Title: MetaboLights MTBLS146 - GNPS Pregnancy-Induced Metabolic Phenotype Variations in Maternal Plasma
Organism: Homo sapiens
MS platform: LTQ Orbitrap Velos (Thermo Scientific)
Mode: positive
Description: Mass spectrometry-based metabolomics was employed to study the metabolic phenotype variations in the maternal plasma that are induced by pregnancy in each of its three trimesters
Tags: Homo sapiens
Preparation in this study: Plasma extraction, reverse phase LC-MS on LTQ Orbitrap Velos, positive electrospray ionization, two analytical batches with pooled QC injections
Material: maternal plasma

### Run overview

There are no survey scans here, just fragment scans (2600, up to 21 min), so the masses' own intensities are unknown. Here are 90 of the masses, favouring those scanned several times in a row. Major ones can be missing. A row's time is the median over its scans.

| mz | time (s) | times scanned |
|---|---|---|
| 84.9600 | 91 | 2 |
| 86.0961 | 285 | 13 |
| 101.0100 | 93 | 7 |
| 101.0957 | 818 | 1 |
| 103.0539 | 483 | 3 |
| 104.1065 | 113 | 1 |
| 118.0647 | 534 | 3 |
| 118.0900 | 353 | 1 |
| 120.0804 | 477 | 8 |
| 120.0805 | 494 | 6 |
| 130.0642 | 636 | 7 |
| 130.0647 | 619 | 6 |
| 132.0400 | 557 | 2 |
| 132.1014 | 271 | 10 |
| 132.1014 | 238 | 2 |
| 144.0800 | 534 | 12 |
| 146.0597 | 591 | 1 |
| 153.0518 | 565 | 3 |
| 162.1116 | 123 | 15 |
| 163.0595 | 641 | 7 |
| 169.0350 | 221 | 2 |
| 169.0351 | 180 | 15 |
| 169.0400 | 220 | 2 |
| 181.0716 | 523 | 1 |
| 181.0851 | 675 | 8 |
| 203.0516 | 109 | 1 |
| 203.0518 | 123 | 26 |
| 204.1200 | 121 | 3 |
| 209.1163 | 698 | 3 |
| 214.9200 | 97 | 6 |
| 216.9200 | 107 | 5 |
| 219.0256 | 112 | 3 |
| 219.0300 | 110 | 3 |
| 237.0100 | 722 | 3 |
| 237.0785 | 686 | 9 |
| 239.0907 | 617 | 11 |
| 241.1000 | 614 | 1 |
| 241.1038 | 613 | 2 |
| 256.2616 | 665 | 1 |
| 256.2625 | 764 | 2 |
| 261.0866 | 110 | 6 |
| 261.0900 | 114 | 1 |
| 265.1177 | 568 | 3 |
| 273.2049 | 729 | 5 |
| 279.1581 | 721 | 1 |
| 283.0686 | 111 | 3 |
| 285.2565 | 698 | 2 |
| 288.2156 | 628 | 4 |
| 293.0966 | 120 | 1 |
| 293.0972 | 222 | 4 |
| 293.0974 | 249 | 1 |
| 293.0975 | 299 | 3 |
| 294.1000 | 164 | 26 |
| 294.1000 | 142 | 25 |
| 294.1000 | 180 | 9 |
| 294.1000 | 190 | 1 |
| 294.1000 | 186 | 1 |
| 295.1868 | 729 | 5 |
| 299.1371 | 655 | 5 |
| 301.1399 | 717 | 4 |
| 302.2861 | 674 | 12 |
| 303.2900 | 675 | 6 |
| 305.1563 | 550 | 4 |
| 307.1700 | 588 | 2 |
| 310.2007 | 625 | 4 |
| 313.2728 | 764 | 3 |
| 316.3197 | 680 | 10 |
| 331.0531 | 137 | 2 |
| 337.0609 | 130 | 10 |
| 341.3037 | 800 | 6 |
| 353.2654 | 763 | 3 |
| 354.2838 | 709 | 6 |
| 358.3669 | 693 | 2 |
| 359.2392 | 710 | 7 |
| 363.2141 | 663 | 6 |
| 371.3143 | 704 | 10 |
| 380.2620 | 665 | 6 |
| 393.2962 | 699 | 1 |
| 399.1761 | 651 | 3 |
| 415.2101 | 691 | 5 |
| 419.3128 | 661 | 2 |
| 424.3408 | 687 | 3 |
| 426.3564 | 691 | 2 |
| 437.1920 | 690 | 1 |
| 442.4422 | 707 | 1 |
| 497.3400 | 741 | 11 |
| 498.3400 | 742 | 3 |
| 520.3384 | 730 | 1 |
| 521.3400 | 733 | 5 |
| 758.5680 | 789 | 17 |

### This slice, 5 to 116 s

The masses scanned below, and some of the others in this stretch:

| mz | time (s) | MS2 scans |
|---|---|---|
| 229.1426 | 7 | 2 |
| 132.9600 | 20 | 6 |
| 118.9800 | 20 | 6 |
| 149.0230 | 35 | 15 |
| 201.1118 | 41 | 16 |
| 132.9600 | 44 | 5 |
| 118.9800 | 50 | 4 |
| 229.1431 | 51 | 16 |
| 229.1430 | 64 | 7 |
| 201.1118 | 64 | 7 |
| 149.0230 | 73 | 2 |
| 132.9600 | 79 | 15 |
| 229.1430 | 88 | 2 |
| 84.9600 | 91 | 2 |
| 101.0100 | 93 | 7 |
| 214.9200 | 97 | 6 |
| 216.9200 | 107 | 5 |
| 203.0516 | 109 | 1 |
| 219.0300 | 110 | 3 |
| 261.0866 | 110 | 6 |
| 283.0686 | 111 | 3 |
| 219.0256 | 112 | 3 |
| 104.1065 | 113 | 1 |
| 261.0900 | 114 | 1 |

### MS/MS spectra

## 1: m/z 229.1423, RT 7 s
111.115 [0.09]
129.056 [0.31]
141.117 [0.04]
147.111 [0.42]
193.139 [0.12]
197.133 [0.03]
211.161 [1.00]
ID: Ion formula probably C12H21O4+. A better scan would help confirm this. Much of the strong signal is not assigned to this ion.

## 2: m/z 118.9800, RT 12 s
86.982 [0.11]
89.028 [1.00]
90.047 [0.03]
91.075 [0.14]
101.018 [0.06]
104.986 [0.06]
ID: Reads as inorganic or metal-containing ion. A better scan would help confirm this.

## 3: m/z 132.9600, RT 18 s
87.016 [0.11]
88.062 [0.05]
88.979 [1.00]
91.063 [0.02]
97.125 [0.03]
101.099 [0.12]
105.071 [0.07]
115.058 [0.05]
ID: Reads as inorganic or metal-containing ion. A better scan would help confirm this.

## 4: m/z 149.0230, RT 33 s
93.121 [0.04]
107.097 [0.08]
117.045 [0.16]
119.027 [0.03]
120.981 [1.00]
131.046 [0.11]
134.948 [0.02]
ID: Ion formula probably C8H5O3+. A better scan would help confirm this. Much of the strong signal is not assigned to this ion.

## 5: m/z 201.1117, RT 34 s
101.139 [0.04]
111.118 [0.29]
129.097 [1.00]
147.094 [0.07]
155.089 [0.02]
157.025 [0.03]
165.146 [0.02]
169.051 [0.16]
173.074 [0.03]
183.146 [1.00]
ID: Ion formula probably C10H17O4+. A better scan would help confirm this. Much of the strong signal is not assigned to this ion.

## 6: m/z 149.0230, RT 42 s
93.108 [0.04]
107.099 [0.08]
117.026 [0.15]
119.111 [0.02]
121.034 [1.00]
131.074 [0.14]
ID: Ion formula probably C8H5O3+. A better scan would help confirm this. Much of the strong signal is not assigned to this ion.

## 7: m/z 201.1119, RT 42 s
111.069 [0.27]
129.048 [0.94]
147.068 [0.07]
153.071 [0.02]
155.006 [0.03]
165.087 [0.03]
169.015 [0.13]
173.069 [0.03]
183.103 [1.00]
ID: Ion formula probably C10H17O4+. A better scan would help confirm this. Much of the strong signal is not assigned to this ion.

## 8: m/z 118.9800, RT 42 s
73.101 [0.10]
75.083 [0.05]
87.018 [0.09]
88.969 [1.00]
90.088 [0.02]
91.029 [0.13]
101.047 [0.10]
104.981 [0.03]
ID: Reads as inorganic or metal-containing ion. A better scan would help confirm this.

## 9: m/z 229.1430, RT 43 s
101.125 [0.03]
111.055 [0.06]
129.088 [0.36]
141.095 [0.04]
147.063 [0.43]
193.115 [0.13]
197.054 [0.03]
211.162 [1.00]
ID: The ion is C12H21O4+. A better scan would help confirm this. Much of the strong signal is not assigned to this ion.

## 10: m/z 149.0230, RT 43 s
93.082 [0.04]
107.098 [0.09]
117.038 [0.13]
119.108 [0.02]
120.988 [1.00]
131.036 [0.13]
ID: Ion formula probably C8H5O3+. A better scan would help confirm this. Much of the strong signal is not assigned to this ion.

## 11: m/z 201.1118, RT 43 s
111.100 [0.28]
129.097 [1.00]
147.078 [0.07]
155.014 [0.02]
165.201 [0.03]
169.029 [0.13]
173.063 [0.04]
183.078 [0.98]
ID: Ion formula probably C10H17O4+. A better scan would help confirm this. Much of the strong signal is not assigned to this ion.

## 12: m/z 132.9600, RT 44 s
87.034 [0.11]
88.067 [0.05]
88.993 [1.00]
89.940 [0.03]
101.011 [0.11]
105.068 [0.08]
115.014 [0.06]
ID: Reads as inorganic or metal-containing ion. A better scan would help confirm this.

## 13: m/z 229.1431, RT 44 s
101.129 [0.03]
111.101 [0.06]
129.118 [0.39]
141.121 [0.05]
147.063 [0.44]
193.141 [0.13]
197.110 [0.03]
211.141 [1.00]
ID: Ion formula probably C12H21O4+. A better scan would help confirm this. Much of the strong signal is not assigned to this ion.

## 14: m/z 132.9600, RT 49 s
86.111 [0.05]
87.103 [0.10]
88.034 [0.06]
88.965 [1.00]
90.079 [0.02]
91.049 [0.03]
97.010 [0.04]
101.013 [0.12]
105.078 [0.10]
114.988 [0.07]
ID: Reads as inorganic or metal-containing ion. A better scan would help confirm this.

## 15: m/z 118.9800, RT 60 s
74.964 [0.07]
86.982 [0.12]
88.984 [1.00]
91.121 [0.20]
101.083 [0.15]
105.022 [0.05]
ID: Reads as inorganic or metal-containing ion. A better scan would help confirm this.

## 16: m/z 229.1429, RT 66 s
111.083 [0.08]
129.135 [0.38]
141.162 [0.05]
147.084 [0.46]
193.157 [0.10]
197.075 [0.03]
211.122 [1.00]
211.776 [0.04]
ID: Ion formula probably C12H21O4+. A better scan would help confirm this. Much of the strong signal is not assigned to this ion.

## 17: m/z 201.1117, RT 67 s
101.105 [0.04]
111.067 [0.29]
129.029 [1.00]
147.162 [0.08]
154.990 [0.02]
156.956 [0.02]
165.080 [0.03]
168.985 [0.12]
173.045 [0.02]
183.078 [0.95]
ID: Ion formula probably C10H17O4+. A better scan would help confirm this. Much of the strong signal is not assigned to this ion.

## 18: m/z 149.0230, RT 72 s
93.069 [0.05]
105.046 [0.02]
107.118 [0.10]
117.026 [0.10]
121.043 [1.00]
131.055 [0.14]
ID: Ion formula probably C8H5O3+. A better scan would help confirm this. Much of the strong signal is not assigned to this ion.

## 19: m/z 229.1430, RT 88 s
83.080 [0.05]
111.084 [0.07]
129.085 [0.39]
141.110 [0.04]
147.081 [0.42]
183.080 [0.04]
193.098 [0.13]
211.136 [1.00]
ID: Likely formula C12H20O4 ([M+H]+, ion C12H21O4+).

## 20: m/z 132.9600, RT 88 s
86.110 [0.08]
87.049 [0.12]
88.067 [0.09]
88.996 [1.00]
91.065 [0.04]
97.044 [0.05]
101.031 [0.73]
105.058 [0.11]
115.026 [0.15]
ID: Reads as inorganic or metal-containing ion. A better scan would help confirm this.

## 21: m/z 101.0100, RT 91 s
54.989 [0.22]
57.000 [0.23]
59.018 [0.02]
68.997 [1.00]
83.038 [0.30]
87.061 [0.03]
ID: Reads as inorganic or metal-containing ion. A better scan would help confirm this.

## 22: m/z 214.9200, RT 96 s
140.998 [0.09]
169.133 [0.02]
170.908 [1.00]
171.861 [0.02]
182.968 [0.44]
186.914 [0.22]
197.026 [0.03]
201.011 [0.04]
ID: Reads as inorganic or metal-containing ion.

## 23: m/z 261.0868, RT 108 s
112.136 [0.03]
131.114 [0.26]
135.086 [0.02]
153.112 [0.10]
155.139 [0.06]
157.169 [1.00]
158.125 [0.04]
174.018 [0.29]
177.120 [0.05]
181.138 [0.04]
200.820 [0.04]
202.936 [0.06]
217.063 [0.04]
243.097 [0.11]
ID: The ion is C8H18N2NaO4S+. A better scan would help confirm this. Much of the strong signal is not assigned to this ion.

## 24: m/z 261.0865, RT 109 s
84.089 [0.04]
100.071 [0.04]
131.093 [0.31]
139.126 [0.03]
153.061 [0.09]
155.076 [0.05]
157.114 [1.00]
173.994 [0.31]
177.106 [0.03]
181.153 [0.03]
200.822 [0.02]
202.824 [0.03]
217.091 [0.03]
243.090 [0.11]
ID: The ion is C8H18N2NaO4S+. A better scan would help confirm this. Much of the strong signal is not assigned to this ion.

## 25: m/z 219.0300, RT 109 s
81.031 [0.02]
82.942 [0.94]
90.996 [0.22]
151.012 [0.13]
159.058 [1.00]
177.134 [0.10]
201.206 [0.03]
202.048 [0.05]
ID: Reads as inorganic or metal-containing ion. A better scan would help confirm this.

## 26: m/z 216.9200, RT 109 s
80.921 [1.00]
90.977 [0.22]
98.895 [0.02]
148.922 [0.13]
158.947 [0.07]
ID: Reads as inorganic or metal-containing ion.

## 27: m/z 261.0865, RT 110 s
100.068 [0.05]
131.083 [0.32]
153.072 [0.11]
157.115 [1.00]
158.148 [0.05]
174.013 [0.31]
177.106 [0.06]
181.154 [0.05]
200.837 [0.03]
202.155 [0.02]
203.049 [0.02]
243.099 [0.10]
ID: The ion is C8H18N2NaO4S+. A better scan would help confirm this.

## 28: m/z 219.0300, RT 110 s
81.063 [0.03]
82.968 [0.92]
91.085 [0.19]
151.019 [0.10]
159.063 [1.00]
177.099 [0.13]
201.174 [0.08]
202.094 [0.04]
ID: Reads as inorganic or metal-containing ion. A better scan would help confirm this.

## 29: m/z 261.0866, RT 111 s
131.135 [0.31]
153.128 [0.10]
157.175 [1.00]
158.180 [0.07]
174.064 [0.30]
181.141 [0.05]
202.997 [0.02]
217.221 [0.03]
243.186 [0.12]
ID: The ion is C8H18N2NaO4S+. A better scan would help confirm this. Much of the strong signal is not assigned to this ion.

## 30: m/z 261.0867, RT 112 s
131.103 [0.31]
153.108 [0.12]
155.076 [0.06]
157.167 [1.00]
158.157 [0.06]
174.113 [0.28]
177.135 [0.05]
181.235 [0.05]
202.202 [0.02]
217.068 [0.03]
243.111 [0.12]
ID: The ion is C8H18N2NaO4S+. A better scan would help confirm this. Much of the strong signal is not assigned to this ion.

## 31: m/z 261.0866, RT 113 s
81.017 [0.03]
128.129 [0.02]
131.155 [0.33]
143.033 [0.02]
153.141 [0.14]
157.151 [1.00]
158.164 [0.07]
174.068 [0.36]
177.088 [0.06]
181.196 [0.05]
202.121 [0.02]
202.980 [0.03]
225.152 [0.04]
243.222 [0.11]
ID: The ion is C8H18N2NaO4S+. A better scan would help confirm this. Much of the strong signal is not assigned to this ion.

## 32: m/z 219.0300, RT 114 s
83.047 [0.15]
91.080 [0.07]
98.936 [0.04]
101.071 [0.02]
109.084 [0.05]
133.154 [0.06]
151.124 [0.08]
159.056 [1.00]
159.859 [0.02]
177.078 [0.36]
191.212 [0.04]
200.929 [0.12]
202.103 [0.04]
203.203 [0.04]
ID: Reads as inorganic or metal-containing ion. A better scan would help confirm this.

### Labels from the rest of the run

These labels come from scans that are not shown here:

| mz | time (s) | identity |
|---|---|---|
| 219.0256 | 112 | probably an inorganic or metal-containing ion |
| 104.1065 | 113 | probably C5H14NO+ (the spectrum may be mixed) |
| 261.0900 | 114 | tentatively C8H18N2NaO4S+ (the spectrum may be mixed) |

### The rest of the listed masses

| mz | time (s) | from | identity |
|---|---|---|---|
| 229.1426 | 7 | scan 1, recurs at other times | tentatively C12H21O4+ (the spectrum may be mixed) (perhaps background, or a peak's tail) |
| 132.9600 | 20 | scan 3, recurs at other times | probably an inorganic or metal-containing ion (perhaps background, or a peak's tail) |
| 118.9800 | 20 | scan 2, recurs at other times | probably an inorganic or metal-containing ion (perhaps background, or a peak's tail) |
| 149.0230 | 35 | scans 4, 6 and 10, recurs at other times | tentatively C8H5O3+ (the spectrum may be mixed) (perhaps background, or a peak's tail) |
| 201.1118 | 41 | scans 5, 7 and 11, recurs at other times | tentatively C10H17O4+ (the spectrum may be mixed) (perhaps background, or a peak's tail) |
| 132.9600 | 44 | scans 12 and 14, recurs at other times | probably an inorganic or metal-containing ion (perhaps background, or a peak's tail) |
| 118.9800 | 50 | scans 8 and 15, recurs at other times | probably an inorganic or metal-containing ion (perhaps background, or a peak's tail) |
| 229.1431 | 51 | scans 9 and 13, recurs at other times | probably C12H21O4+ (the spectrum may be mixed) (perhaps background, or a peak's tail) |
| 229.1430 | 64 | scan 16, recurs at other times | tentatively C12H21O4+ (the spectrum may be mixed) (perhaps background, or a peak's tail) |
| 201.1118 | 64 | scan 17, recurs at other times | tentatively C10H17O4+ (the spectrum may be mixed) (perhaps background, or a peak's tail) |
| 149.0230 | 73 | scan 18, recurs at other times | tentatively C8H5O3+ (the spectrum may be mixed) (perhaps background, or a peak's tail) |
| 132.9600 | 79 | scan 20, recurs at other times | probably an inorganic or metal-containing ion (perhaps background, or a peak's tail) |
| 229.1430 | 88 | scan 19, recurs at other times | probably C12H20O4 [M+H]+ (perhaps background, or a peak's tail) |
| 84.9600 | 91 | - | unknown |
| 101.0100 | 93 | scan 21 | probably an inorganic or metal-containing ion |
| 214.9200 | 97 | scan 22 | probably an inorganic or metal-containing ion |
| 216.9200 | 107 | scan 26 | probably an inorganic or metal-containing ion |
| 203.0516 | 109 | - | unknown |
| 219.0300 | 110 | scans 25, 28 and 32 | probably an inorganic or metal-containing ion |
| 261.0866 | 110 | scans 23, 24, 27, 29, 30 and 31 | probably C8H18N2NaO4S+ (the spectrum may be mixed) |
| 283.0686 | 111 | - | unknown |